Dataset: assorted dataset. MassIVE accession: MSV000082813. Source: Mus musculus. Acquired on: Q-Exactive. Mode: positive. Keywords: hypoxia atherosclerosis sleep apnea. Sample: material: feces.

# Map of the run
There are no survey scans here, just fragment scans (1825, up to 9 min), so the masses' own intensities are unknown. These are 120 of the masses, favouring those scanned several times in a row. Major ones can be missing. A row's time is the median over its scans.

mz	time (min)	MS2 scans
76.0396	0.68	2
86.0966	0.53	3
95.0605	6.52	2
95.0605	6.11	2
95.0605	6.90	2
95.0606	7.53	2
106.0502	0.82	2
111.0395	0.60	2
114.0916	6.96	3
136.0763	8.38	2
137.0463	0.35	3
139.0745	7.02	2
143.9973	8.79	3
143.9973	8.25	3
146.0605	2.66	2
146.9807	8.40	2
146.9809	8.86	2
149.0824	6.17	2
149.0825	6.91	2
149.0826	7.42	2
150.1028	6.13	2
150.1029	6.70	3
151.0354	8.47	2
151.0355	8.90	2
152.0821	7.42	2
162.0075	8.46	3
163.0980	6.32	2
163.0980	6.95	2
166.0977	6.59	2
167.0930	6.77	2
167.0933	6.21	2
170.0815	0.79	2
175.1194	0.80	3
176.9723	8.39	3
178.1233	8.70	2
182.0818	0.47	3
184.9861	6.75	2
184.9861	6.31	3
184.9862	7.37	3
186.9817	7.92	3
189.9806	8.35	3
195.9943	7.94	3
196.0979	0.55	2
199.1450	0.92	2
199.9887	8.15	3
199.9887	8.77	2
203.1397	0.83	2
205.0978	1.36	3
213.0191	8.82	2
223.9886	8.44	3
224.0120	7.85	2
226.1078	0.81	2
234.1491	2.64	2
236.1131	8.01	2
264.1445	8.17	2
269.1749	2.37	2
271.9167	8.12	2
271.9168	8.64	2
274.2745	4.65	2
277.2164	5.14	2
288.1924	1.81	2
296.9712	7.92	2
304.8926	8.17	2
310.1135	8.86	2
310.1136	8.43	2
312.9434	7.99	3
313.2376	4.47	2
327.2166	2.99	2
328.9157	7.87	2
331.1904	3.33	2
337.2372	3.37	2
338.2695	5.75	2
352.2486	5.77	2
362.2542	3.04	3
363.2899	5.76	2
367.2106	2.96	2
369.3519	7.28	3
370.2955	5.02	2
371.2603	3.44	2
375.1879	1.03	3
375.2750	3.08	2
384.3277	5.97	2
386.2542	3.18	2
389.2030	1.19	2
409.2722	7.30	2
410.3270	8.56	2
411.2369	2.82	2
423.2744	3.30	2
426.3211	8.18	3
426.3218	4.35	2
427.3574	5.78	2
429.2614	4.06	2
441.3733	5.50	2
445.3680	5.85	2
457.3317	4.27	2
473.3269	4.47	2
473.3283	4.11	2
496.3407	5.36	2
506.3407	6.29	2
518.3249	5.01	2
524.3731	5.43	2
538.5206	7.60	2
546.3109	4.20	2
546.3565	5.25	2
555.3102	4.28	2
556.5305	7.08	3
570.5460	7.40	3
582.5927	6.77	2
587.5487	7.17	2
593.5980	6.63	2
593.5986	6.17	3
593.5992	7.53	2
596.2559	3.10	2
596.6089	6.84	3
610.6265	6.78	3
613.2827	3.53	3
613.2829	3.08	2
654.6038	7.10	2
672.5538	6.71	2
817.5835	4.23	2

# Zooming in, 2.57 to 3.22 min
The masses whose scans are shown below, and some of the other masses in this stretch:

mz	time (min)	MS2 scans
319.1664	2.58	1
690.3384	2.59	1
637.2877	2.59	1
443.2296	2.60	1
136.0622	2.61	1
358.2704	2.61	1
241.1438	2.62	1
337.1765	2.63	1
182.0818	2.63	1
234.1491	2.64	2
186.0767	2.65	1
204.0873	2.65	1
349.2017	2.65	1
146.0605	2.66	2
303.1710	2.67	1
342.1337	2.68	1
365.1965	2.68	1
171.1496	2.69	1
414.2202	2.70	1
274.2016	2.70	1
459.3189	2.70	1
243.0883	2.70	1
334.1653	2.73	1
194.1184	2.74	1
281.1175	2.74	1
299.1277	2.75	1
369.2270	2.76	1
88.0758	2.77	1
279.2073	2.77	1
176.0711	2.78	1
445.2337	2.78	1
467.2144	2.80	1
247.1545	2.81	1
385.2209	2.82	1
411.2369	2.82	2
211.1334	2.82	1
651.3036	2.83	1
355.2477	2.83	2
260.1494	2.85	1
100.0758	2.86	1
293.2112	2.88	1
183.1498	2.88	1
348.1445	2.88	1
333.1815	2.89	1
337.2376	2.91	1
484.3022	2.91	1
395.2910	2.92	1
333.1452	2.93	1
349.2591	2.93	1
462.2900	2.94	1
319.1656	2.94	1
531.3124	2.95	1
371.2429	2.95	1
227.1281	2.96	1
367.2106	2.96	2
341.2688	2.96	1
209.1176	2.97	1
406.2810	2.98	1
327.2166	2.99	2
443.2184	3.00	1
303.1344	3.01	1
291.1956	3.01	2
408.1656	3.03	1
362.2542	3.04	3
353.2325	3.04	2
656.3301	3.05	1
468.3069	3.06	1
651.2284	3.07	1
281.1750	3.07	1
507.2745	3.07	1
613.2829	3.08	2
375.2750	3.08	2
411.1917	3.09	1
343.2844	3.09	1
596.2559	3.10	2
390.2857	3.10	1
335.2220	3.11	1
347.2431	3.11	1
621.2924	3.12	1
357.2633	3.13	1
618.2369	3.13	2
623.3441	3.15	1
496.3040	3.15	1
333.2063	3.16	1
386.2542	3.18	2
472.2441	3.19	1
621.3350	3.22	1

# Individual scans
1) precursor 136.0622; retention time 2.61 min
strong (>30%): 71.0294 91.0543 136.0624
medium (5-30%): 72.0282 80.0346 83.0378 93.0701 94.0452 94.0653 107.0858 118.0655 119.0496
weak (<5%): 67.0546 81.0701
Tentative composition C5H6N5+.

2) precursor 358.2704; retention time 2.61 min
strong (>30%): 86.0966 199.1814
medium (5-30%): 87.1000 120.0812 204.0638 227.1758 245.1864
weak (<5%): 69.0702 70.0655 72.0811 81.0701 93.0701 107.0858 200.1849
Likely formula C18H35N3O4 ([M+H]+, ion C18H36N3O4+).
Chance of each structure for C18H35N3O4 [M+H]+:
- Leu-leu-leu, CC(C)CC(N)C(=O)NC(CC(C)C)C(=O)NC(CC(C)C)C(=O)O (0.15)
- Ile-Ile-Ile, CCC(C)C(N)C(=O)NC(C(=O)NC(C(=O)O)C(C)CC)C(C)CC (0.04)
- other (0.81)
Peak formulas, by exact mass:
- 70.0655 C4H8N+
- 81.0701 C6H9+
- 86.0966 C5H12N+
- 93.0701 C7H9+
- 120.0812 C8H10N+
- 199.1814 C11H23N2O+
- 227.1758 C12H23N2O2+
- 245.1864 C12H25N2O3+

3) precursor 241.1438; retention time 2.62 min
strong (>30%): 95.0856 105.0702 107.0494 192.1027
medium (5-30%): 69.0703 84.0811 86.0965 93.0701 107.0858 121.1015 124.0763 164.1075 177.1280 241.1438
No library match. No confident formula. Precursor loses CH2O2 + H2O to 177.1280, C6H10O4 to 95.0856. By mass alone: 164.1075 C10H14NO+, 107.0858 C8H11+, 107.0494 C7H7O+, 105.0702 C8H9+, 95.0856 C7H11+, 93.0701 C7H9+, 86.0965 C5H12N+, 84.0811 C5H10N+, 69.0703 C5H9+.

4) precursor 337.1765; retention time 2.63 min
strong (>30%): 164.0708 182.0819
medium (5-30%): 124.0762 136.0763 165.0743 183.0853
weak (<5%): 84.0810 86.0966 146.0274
Tentative composition C17H25N2O5+. Another ion of the same compound would help confirm this.
Peak formulas, by exact mass:
- 86.0966 C5H12N+
- 124.0762 C7H10NO+
- 136.0763 C8H10NO+
- 164.0708 C9H10NO2+
- 182.0819 C9H12NO3+

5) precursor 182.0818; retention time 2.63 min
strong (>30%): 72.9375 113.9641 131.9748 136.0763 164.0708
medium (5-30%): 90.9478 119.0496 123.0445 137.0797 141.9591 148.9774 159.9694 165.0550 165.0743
Likely formula C9H11NO3 ([M+H]+, ion C9H12NO3+).
Peak formulas, by exact mass:
- 119.0496 C8H7O+ (CH5NO2 lost)
- 123.0445 C7H7O2+ (C2H5NO lost)
- 136.0763 C8H10NO+ (CH2O2 lost)
- 164.0708 C9H10NO2+ (H2O lost)
- 165.0550 C9H9O3+ (NH3 lost)

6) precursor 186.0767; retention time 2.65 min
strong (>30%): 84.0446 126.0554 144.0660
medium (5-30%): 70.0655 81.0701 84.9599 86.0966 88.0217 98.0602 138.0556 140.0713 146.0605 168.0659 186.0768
The ion is C8H12NO4+.
Chance of each structure:
- N-acetylglucosamine, CC(=O)NC1C(O)OC(CO)C(O)C1O as [M+H-2H2O]+ (0.08)
- CC(=O)NC1C2OCC(O2)C(O)C1O as [M+H-H2O]+ (0.04)
- N-Acetyl-D-Mannosamine, CC(=O)NC(C=O)C(O)C(O)C(O)CO as [M+H-2H2O]+ (0.03)
- other (0.85)
Peak formulas, by exact mass:
- 70.0655 C4H8N+
- 81.0701 C6H9+
- 84.0446 C4H6NO+
- 86.0966 C5H12N+ (C3O4 lost)
- 98.0602 C5H8NO+ (C3H4O3 lost)
- 126.0554 C6H8NO2+ (C2H4O2 lost)
- 138.0556 C7H8NO2+ (CH4O2 lost)
- 140.0713 C7H10NO2+ (CH2O2 lost)
- 144.0660 C6H10NO3+ (C2H2O lost)
- 168.0659 C8H10NO3+ (H2O lost)
- 186.0768 C8H12NO4+ (precursor)

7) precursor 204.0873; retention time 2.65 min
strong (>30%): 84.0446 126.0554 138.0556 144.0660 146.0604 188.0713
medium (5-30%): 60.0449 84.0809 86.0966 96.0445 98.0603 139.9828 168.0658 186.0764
[M+H-H2O]+ of C8H15NO6; a weak lead is N-acetylglucosamine, CC(=O)NC1C(O)OC(CO)C(O)C1O or something close to it.
Chance of each structure for C8H15NO6 [M+H-H2O]+:
- N-acetylglucosamine, CC(=O)NC1C(O)OC(CO)C(O)C1O (0.41)
- N-Acetyl-D-Mannosamine, CC(=O)NC(C=O)C(O)C(O)C(O)CO (0.04)
- CC(=O)NC1C(O)C(O)OC(CO)C1O (0.03)
- other (0.52)
Peak formulas, by exact mass:
- 60.0449 C2H6NO+
- 84.0446 C4H6NO+
- 84.0809 C5H10N+
- 86.0966 C5H12N+
- 96.0445 C5H6NO+
- 98.0603 C5H8NO+
- 126.0554 C6H8NO2+ (C2H6O3 lost)
- 138.0556 C7H8NO2+
- 144.0660 C6H10NO3+ (C2H4O2 lost)
- 168.0658 C8H10NO3+ (2 H2O lost)
- 186.0764 C8H12NO4+ (H2O lost)

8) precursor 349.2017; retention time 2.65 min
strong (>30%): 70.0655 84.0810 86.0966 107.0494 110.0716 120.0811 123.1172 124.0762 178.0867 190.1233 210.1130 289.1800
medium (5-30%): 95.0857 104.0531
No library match. No confident formula. Precursor loses C2H4O2 to 289.1800. By mass alone: 124.0762 C7H10NO+, 123.1172 C9H15+, 120.0811 C8H10N+, 110.0716 C5H8N3+, 107.0494 C7H7O+, 95.0857 C7H11+, 86.0966 C5H12N+, 84.0810 C5H10N+, 70.0655 C4H8N+.

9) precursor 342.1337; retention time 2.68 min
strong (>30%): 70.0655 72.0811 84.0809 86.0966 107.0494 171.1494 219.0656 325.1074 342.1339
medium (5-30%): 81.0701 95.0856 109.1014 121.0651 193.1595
Tentative composition C19H20NO5+.
Peak formulas, by exact mass:
- 70.0655 C4H8N+
- 72.0811 C4H10N+
- 81.0701 C6H9+
- 84.0809 C5H10N+
- 86.0966 C5H12N+
- 95.0856 C7H11+
- 107.0494 C7H7O+
- 109.1014 C8H13+
- 121.0651 C8H9O+
- 219.0656 C12H11O4+
- 325.1074 C19H17O5+ (NH3 lost)
- 342.1339 C19H20NO5+ (precursor)

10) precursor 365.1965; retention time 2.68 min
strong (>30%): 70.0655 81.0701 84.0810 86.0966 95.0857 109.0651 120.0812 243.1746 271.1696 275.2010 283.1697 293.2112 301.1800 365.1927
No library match. Tentative formulas, best first: C21H25N4O2+ 0.32. Precursor loses CH2O2 + H2O to 301.1800. By mass alone: 120.0812 C8H10N+, 109.0651 C7H9O+, 95.0857 C7H11+, 86.0966 C5H12N+, 84.0810 C5H10N+, 81.0701 C6H9+, 70.0655 C4H8N+.

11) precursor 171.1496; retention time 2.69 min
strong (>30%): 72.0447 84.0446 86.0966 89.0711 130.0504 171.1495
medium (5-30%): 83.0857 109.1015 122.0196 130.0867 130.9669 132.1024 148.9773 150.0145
Likely formula C9H18N2O ([M+H]+, ion C9H19N2O+). This scan alone may not settle the call.
Peak formulas, by exact mass:
- 72.0447 C3H6NO+ (C6H13N lost)
- 83.0857 C6H11+ (C3H8N2O lost)
- 84.0446 C4H6NO+ (C5H13N lost)
- 86.0966 C5H12N+ (C4H7NO lost)
- 89.0711 C3H9N2O+ (C6H10 lost)
- 109.1015 C8H13+ (CH6N2O lost)
- 171.1495 C9H19N2O+ (precursor)

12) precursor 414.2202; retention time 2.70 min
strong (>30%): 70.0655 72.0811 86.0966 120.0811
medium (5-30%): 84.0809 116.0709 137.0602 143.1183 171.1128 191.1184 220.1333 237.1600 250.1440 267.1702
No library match. No confident formula. By mass alone: 143.1183 C7H15N2O+, 120.0811 C8H10N+, 116.0709 C5H10NO2+, 86.0966 C5H12N+, 84.0809 C5H10N+, 72.0811 C4H10N+, 70.0655 C4H8N+.

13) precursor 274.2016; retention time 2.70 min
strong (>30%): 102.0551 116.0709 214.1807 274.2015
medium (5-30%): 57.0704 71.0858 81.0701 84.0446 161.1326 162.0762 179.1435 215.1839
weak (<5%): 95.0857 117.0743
Likely formula C14H27NO4 ([M+H]+, ion C14H28NO4+). Likely class: Carboxylic acids and derivatives.
Peak formulas, by exact mass:
- 57.0704 C4H9+
- 71.0858 C5H11+
- 81.0701 C6H9+
- 84.0446 C4H6NO+
- 95.0857 C7H11+
- 102.0551 C4H8NO2+
- 116.0709 C5H10NO2+
- 161.1326 C12H17+
- 162.0762 C6H12NO4+
- 179.1435 C12H19O+
- 214.1807 C12H24NO2+ (C2H4O2 lost)
- 274.2015 C14H28NO4+ (precursor)

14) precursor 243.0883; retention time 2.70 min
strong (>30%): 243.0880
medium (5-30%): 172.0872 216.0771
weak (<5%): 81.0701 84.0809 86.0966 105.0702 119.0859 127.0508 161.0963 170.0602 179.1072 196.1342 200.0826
Tentatively lumichrome, Cc1cc2nc3[nH]c(=O)[nH]c(=O)c3nc2cc1C (C12H10N4O2, [M+H]+). Likely class: Pteridines and derivatives.
Chance of each structure for C12H10N4O2 [M+H]+:
- lumichrome, Cc1cc2nc3[nH]c(=O)[nH]c(=O)c3nc2cc1C (0.58)
- other (0.42)
Peak formulas, by exact mass:
- 105.0702 C8H9+
- 119.0859 C9H11+
- 127.0508 C5H7N2O2+
- 170.0602 C11H8NO+ (CH3N3O lost)
- 172.0872 C10H10N3+ (C2HNO2 lost)
- 200.0826 C11H10N3O+ (HNCO lost)
- 216.0771 C11H10N3O2+ (HCN lost)
- 243.0880 C12H11N4O2+ (precursor)

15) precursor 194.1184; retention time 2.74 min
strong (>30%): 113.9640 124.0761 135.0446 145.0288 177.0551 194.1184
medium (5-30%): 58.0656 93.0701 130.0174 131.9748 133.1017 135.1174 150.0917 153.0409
Tentative composition C11H16NO2+. This scan alone may not settle the call.

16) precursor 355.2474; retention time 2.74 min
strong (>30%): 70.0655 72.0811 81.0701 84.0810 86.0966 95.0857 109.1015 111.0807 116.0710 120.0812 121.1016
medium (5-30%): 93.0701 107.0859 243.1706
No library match. No confident formula. By mass alone: 120.0812 C8H10N+, 116.0710 C5H10NO2+, 111.0807 C7H11O+, 109.1015 C8H13+, 107.0859 C8H11+, 95.0857 C7H11+, 93.0701 C7H9+, 86.0966 C5H12N+, 84.0810 C5H10N+, 81.0701 C6H9+, 72.0811 C4H10N+, 70.0655 C4H8N+.

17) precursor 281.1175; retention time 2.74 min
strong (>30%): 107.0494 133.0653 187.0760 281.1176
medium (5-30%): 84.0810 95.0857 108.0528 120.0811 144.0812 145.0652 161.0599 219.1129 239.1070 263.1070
Formula only (level 4): ion C18H17O3+; adduct uncertain.
Peak formulas, by exact mass:
- 95.0857 C7H11+
- 107.0494 C7H7O+
- 133.0653 C9H9O+
- 145.0652 C10H9O+
- 161.0599 C10H9O2+
- 187.0760 C12H11O2+ (C6H6O lost)
- 239.1070 C16H15O2+ (C2H2O lost)
- 263.1070 C18H15O2+ (H2O lost)
- 281.1176 C18H17O3+ (precursor)

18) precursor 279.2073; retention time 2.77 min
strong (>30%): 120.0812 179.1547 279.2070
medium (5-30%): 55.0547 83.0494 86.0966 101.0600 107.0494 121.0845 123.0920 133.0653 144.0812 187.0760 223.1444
Tentative composition C16H27N2O2+.
Peak formulas, by exact mass:
- 55.0547 C4H7+
- 83.0494 C5H7O+
- 86.0966 C5H12N+
- 101.0600 C5H9O2+
- 107.0494 C7H7O+
- 120.0812 C8H10N+
- 123.0920 C7H11N2+
- 133.0653 C9H9O+
- 144.0812 C10H10N+
- 179.1547 C11H19N2+
- 223.1444 C12H19N2O2+ (C4H8 lost)
- 279.2070 C16H27N2O2+ (precursor)

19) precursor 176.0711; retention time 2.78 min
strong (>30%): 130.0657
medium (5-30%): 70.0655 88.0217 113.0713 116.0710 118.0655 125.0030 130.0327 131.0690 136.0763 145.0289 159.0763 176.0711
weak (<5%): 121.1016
Likely formula C10H9NO2 ([M+H]+, ion C10H10NO2+).
Peak formulas, by exact mass:
- 118.0655 C8H8N+ (C2H2O2 lost)
- 130.0657 C9H8N+ (CH2O2 lost)
- 145.0289 C9H5O2+ (CH5N lost)
- 176.0711 C10H10NO2+ (precursor)

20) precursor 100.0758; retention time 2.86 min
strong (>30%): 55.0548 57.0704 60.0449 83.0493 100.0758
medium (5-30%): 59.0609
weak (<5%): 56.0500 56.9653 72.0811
The ion is C5H10NO+.
Peak formulas, by exact mass:
- 55.0548 C4H7+ (CH3NO lost)
- 57.0704 C4H9+ (HNCO lost)
- 60.0449 C2H6NO+ (C3H4 lost)
- 83.0493 C5H7O+ (NH3 lost)
- 100.0758 C5H10NO+ (precursor)

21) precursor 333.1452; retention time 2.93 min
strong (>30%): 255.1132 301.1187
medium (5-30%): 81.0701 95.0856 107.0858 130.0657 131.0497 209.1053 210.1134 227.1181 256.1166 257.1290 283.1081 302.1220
Likely formula C17H20N2O5 ([M+H]+, ion C17H21N2O5+).
Peak formulas, by exact mass:
- 81.0701 C6H9+
- 95.0856 C7H11+
- 107.0858 C8H11+
- 130.0657 C9H8N+
- 131.0497 C9H7O+
- 209.1053 C11H15NO3+•
- 210.1134 C11H16NO3+
- 227.1181 C14H15N2O+
- 255.1132 C15H15N2O2+ (C2H6O3 lost)
- 257.1290 C15H17N2O2+ (C2H4O3 lost)
- 283.1081 C16H15N2O3+
- 301.1187 C16H17N2O4+ (CH4O lost)

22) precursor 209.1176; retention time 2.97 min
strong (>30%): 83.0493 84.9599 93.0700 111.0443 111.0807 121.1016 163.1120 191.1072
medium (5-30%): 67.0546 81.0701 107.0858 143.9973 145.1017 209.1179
The ion is C12H17O3+. May be an in-source fragment.
Peak formulas, by exact mass:
- 67.0546 C5H7+
- 81.0701 C6H9+
- 83.0493 C5H7O+
- 93.0700 C7H9+
- 107.0858 C8H11+
- 111.0443 C6H7O2+ (C6H10O lost)
- 111.0807 C7H11O+ (C5H6O2 lost)
- 145.1017 C11H13+ (CH2O2 + H2O lost)
- 163.1120 C11H15O+ (CH2O2 lost)
- 191.1072 C12H15O2+ (H2O lost)
- 209.1179 C12H17O3+ (precursor)

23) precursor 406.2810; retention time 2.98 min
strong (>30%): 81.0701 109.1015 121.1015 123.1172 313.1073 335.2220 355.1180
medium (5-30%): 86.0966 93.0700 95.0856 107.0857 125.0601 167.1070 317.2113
Tentative composition C20H40NO7+.
Peak formulas, by exact mass:
- 81.0701 C6H9+
- 93.0700 C7H9+
- 95.0856 C7H11+
- 107.0857 C8H11+
- 109.1015 C8H13+
- 123.1172 C9H15+
- 125.0601 C7H9O2+
- 167.1070 C10H15O2+
- 317.2113 C20H29O3+
- 335.2220 C20H31O4+

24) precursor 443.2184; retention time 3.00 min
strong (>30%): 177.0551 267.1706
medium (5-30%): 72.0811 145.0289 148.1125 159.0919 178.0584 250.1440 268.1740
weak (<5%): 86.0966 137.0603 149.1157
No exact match. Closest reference: Diferuloyl putrescine, COc1cc(C=CC(=O)NCCCCNC(=O)C=Cc2ccc(O)c(OC)c2)ccc1O ([M+H]+ 441.2020), shifted by +2.0157 (+H2). Formula C24H30N2O6, [M+H]+. Reads as two more hydrogens (a reduced form). The link is tentative.
Peak formulas, by exact mass:
- 145.0289 C9H5O2+
- 177.0551 C10H9O3+
- 250.1440 C14H20NO3+
- 267.1706 C14H23N2O3+

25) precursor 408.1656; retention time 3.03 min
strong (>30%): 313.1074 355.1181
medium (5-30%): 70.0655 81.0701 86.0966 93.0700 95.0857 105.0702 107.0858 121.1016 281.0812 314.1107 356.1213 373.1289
The ion is C20H26NO8+.
Chance of each structure for C20H22O8 [M+NH4]+:
- COc1cc(CCC(=O)O)cc(-c2cc(CCC(=O)O)cc(OC)c2O)c1O (0.43)
- COc1ccc(-c2c(C(=O)O)cc(OC)c(OC)c2OC)c(CCC(=O)O)c1 (0.05)
- other (0.52)
Peak formulas, by exact mass:
- 81.0701 C6H9+
- 93.0700 C7H9+
- 95.0857 C7H11+
- 105.0702 C8H9+
- 107.0858 C8H11+
- 281.0812 C17H13O4+
- 313.1074 C18H17O5+
- 355.1181 C20H19O6+ (2 H2O + NH3 lost)
- 373.1289 C20H21O7+ (H2O + NH3 lost)

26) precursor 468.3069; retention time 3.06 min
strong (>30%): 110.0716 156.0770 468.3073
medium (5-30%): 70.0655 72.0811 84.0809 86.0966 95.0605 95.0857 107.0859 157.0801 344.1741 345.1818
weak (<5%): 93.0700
Likely formula C24H41N3O6 ([M+H]+, ion C24H42N3O6+).
Peak formulas, by exact mass:
- 70.0655 C4H8N+
- 72.0811 C4H10N+
- 84.0809 C5H10N+
- 86.0966 C5H12N+
- 93.0700 C7H9+
- 95.0605 C5H7N2+
- 95.0857 C7H11+
- 107.0859 C8H11+
- 110.0716 C5H8N3+
- 156.0770 C6H10N3O2+
- 468.3073 C24H42N3O6+ (precursor)

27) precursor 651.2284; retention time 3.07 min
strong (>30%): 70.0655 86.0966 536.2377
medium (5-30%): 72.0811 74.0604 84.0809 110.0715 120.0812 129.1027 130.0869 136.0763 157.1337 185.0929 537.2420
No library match. No confident formula. By mass alone: 157.1337 C8H17N2O+, 136.0763 C8H10NO+, 130.0869 C6H12NO2+, 129.1027 C6H13N2O+, 120.0812 C8H10N+, 110.0715 C5H8N3+, 86.0966 C5H12N+, 84.0809 C5H10N+, 74.0604 C3H8NO+, 72.0811 C4H10N+, 70.0655 C4H8N+.

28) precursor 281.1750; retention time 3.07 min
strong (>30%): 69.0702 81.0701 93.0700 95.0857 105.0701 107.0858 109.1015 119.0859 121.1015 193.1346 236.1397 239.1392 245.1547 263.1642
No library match. No confident formula. Precursor loses H2O to 263.1642, 2 H2O to 245.1547. By mass alone: 119.0859 C9H11+, 109.1015 C8H13+, 107.0858 C8H11+, 105.0701 C8H9+, 95.0857 C7H11+, 93.0700 C7H9+, 81.0701 C6H9+, 69.0702 C5H9+.

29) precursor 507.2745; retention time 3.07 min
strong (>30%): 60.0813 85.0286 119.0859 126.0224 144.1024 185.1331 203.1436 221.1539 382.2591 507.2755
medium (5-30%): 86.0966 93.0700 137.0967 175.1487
Likely formula C23H42N2O8S ([M+H]+, ion C23H43N2O8S+).
Chance of each structure for C23H42N2O8S [M+H]+:
- C[N+](C)(C)CC(CC(=O)[O-])OC(=O)CCCCCCCC=CCCCC(=O)NCCS(=O)(=O)O (in silico) (0.11)
- other (0.89)
Peak formulas, by exact mass:
- 60.0813 C3H10N+
- 85.0286 C4H5O2+
- 86.0966 C5H12N+
- 93.0700 C7H9+
- 119.0859 C9H11+
- 126.0224 C2H8NO3S+
- 137.0967 C9H13O+
- 144.1024 C7H14NO2+
- 175.1487 C13H19+
- 185.1331 C14H17+
- 203.1436 C14H19O+
- 221.1539 C14H21O2+
- 382.2591 C21H36NO5+
- 507.2755 C23H43N2O8S+ (precursor)

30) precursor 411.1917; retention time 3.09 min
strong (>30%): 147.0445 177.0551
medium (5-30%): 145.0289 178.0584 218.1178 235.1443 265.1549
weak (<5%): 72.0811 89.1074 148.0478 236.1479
Likely COc1cc(C=CC(=O)NCCCCNC(=O)C=Cc2ccc(O)cc2)ccc1O (C23H26N2O5, [M+H]+).
Chance of each structure for C23H26N2O5 [M+H]+:
- COc1cc(C=CC(=O)NCCCCNC(=O)C=Cc2ccc(O)cc2)ccc1O (0.72)
- Coumaroyl feruloylputrescine, COc1cc(C=CC(=O)N(CCCCN)C(=O)C=Cc2ccc(O)cc2)ccc1O (0.04)
- other (0.24)
Peak formulas, by exact mass:
- 72.0811 C4H10N+
- 89.1074 C4H13N2+
- 145.0289 C9H5O2+
- 147.0445 C9H7O2+ coumaroyl acylium
- 177.0551 C10H9O3+ feruloyl acylium
- 218.1178 C13H16NO2+ (piece *CCCCNC(=O)C=Cc1ccc(O)cc1)
- 235.1443 C13H19N2O2+ (piece *NCCCCNC(=O)C=Cc1ccc(O)cc1)
- 265.1549 C14H21N2O3+

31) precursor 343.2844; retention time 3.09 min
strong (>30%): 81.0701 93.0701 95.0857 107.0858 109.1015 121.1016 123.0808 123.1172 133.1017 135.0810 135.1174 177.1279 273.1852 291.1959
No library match. No confident formula. By mass alone: 135.1174 C10H15+, 135.0810 C9H11O+, 123.1172 C9H15+, 123.0808 C8H11O+, 109.1015 C8H13+, 107.0858 C8H11+, 95.0857 C7H11+, 93.0701 C7H9+, 81.0701 C6H9+.

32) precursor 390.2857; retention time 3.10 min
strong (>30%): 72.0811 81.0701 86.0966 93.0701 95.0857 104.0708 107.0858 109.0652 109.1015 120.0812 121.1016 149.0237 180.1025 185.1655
Tentative composition C20H40NO6+. This scan alone may not settle the call.
Peak formulas, by exact mass:
- 72.0811 C4H10N+
- 81.0701 C6H9+
- 86.0966 C5H12N+
- 93.0701 C7H9+
- 95.0857 C7H11+
- 104.0708 C4H10NO2+
- 107.0858 C8H11+
- 109.0652 C7H9O+
- 109.1015 C8H13+
- 120.0812 C8H10N+
- 149.0237 C8H5O3+
- 180.1025 C10H14NO2+

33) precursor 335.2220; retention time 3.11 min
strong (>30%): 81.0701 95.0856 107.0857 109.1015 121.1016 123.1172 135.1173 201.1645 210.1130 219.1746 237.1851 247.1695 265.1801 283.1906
The ion is C20H31O4+.
Peak formulas, by exact mass:
- 81.0701 C6H9+
- 95.0856 C7H11+
- 107.0857 C8H11+
- 109.1015 C8H13+
- 123.1172 C9H15+
- 135.1173 C10H15+
- 201.1645 C15H21+
- 219.1746 C15H23O+
- 237.1851 C15H25O2+ (C5H6O2 lost)
- 247.1695 C16H23O2+ (C4H8O2 lost)
- 265.1801 C16H25O3+ (C4H6O lost)
- 283.1906 C16H27O4+ (C4H4 lost)

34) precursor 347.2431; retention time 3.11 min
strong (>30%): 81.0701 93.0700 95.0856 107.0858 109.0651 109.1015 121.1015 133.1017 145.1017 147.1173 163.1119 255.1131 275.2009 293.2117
Likely formula C18H34O6 ([M+H]+, ion C18H35O6+).
Peak formulas, by exact mass:
- 81.0701 C6H9+
- 93.0700 C7H9+
- 95.0856 C7H11+
- 107.0858 C8H11+
- 109.0651 C7H9O+
- 109.1015 C8H13+
- 145.1017 C11H13+
- 147.1173 C11H15+
- 163.1119 C11H15O+
- 275.2009 C18H27O2+
- 293.2117 C18H29O3+ (3 H2O lost)

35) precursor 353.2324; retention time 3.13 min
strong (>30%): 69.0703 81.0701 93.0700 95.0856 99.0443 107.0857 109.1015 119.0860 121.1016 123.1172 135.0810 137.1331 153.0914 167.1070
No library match. No confident formula. By mass alone: 137.1331 C10H17+, 135.0810 C9H11O+, 123.1172 C9H15+, 119.0860 C9H11+, 109.1015 C8H13+, 107.0857 C8H11+, 99.0443 C5H7O2+, 95.0856 C7H11+, 93.0700 C7H9+, 81.0701 C6H9+, 69.0703 C5H9+.

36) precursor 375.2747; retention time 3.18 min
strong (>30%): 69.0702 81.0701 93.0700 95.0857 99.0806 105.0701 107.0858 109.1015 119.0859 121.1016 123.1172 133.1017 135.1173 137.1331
Likely formula C20H38O6 ([M+H]+, ion C20H39O6+).
Peak formulas, by exact mass:
- 69.0702 C5H9+
- 81.0701 C6H9+
- 93.0700 C7H9+
- 95.0857 C7H11+
- 99.0806 C6H11O+
- 105.0701 C8H9+
- 107.0858 C8H11+
- 109.1015 C8H13+
- 119.0859 C9H11+
- 123.1172 C9H15+
- 135.1173 C10H15+
- 137.1331 C10H17+

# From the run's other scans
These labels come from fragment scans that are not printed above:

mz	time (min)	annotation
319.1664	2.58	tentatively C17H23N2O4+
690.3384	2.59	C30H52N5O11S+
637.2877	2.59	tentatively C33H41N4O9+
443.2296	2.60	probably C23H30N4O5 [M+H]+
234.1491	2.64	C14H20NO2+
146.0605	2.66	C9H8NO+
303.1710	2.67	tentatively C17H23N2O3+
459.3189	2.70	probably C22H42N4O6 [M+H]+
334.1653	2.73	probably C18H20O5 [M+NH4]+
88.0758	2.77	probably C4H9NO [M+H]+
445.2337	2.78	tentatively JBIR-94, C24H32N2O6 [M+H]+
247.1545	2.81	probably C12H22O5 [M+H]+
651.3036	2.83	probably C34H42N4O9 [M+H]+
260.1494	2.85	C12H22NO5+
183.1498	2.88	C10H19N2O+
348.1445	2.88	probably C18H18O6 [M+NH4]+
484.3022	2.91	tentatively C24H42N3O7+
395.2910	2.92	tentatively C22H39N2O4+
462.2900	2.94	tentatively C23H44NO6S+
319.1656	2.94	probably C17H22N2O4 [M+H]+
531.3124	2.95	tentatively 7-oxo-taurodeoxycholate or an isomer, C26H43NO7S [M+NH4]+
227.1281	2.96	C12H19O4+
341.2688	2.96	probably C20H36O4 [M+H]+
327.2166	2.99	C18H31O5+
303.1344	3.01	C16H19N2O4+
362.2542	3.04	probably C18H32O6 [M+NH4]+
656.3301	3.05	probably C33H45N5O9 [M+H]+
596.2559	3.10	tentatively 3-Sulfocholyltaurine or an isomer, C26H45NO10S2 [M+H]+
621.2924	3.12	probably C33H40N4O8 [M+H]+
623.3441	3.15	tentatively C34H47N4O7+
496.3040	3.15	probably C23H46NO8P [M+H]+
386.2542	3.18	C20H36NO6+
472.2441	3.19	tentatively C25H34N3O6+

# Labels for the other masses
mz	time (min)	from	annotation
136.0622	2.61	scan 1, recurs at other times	tentatively C5H6N5+ (perhaps background, or a peak's tail)
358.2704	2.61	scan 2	probably C18H35N3O4 [M+H]+
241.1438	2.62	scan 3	unknown
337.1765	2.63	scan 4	tentatively C17H25N2O5+
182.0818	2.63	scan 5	probably C9H11NO3 [M+H]+
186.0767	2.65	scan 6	C8H12NO4+
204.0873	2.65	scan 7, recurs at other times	tentatively N-acetylglucosamine or an isomer, C8H15NO6 [M+H-H2O]+ (perhaps background, or a peak's tail)
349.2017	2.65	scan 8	unknown
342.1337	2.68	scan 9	tentatively C19H20NO5+
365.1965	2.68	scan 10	unknown
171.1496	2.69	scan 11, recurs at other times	probably C9H18N2O [M+H]+ (perhaps background, or a peak's tail)
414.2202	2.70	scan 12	unknown
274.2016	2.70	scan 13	probably C14H27NO4 [M+H]+
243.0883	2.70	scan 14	tentatively lumichrome, C12H10N4O2 [M+H]+
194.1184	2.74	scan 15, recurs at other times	tentatively C11H16NO2+ (perhaps background, or a peak's tail)
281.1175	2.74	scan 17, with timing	probably [M+H-2H2O]+ of the molecule that gives 334.1653 (C18H20O5)
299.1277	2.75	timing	probably [M+H-H2O]+ of the molecule that gives 334.1653 (C18H20O5)
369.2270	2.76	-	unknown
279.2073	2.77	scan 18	tentatively C16H27N2O2+
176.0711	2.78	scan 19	probably C10H9NO2 [M+H]+
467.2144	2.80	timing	probably [M+Na]+ of the molecule that gives 445.2337 (tentatively JBIR-94)
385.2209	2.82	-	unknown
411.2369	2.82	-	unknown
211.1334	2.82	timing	probably [M+H-2H2O]+ of the molecule that gives 247.1545 (C12H22O5)
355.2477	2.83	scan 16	unknown
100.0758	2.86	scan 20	C5H10NO+
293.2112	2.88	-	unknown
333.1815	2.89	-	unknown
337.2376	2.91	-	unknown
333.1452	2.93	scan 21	probably C17H20N2O5 [M+H]+
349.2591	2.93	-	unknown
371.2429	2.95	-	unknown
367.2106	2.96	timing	probably [M+Na]+ of the molecule that gives 362.2542 (C18H32O6)
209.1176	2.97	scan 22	C12H17O3+
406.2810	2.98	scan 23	tentatively C20H40NO7+
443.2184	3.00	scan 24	probably C24H30N2O6 [M+H]+
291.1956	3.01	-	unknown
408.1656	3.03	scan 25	C20H26NO8+
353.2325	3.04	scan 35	unknown
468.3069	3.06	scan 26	probably C24H41N3O6 [M+H]+
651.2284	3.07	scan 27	unknown
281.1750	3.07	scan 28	unknown
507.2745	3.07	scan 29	probably C23H42N2O8S [M+H]+
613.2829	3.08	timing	probably [M+NH4]+ of the molecule that gives 596.2559 (tentatively 3-Sulfocholyltaurine or an isomer)
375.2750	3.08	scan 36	probably C20H38O6 [M+H]+
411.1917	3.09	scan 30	likely COc1cc(C=CC(=O)NCCCCNC(=O)C=Cc2ccc(O)cc2)ccc1O, C23H26N2O5 [M+H]+
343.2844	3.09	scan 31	unknown
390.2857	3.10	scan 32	tentatively C20H40NO6+
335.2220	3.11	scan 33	C20H31O4+
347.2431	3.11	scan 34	probably C18H34O6 [M+H]+
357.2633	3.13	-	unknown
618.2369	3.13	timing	probably [M+Na]+ of the molecule that gives 596.2559 (tentatively 3-Sulfocholyltaurine or an isomer)
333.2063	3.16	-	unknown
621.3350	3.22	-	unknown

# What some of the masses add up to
- At 2.73 min, 3 masses probably come from one molecule, C18H20O5: 334.1653 [M+NH4]+, 299.1277 [M+H-H2O]+ and 281.1175 [M+H-2H2O]+.
- At 2.78 min, 2 masses probably come from one molecule, tentatively JBIR-94 (C24H32N2O6): 445.2337 [M+H]+ and 467.2144 [M+Na]+.
- At 2.81 min, 2 masses probably come from one molecule, C12H22O5: 247.1545 [M+H]+ and 211.1334 [M+H-2H2O]+.
- At 3.04 min, 2 masses probably come from one molecule, C18H32O6: 362.2542 [M+NH4]+ and 367.2106 [M+Na]+.
- At 3.10 min, 3 masses probably come from one molecule, tentatively 3-Sulfocholyltaurine or an isomer (C26H45NO10S2): 596.2559 [M+H]+, 618.2369 [M+Na]+ and 613.2829 [M+NH4]+.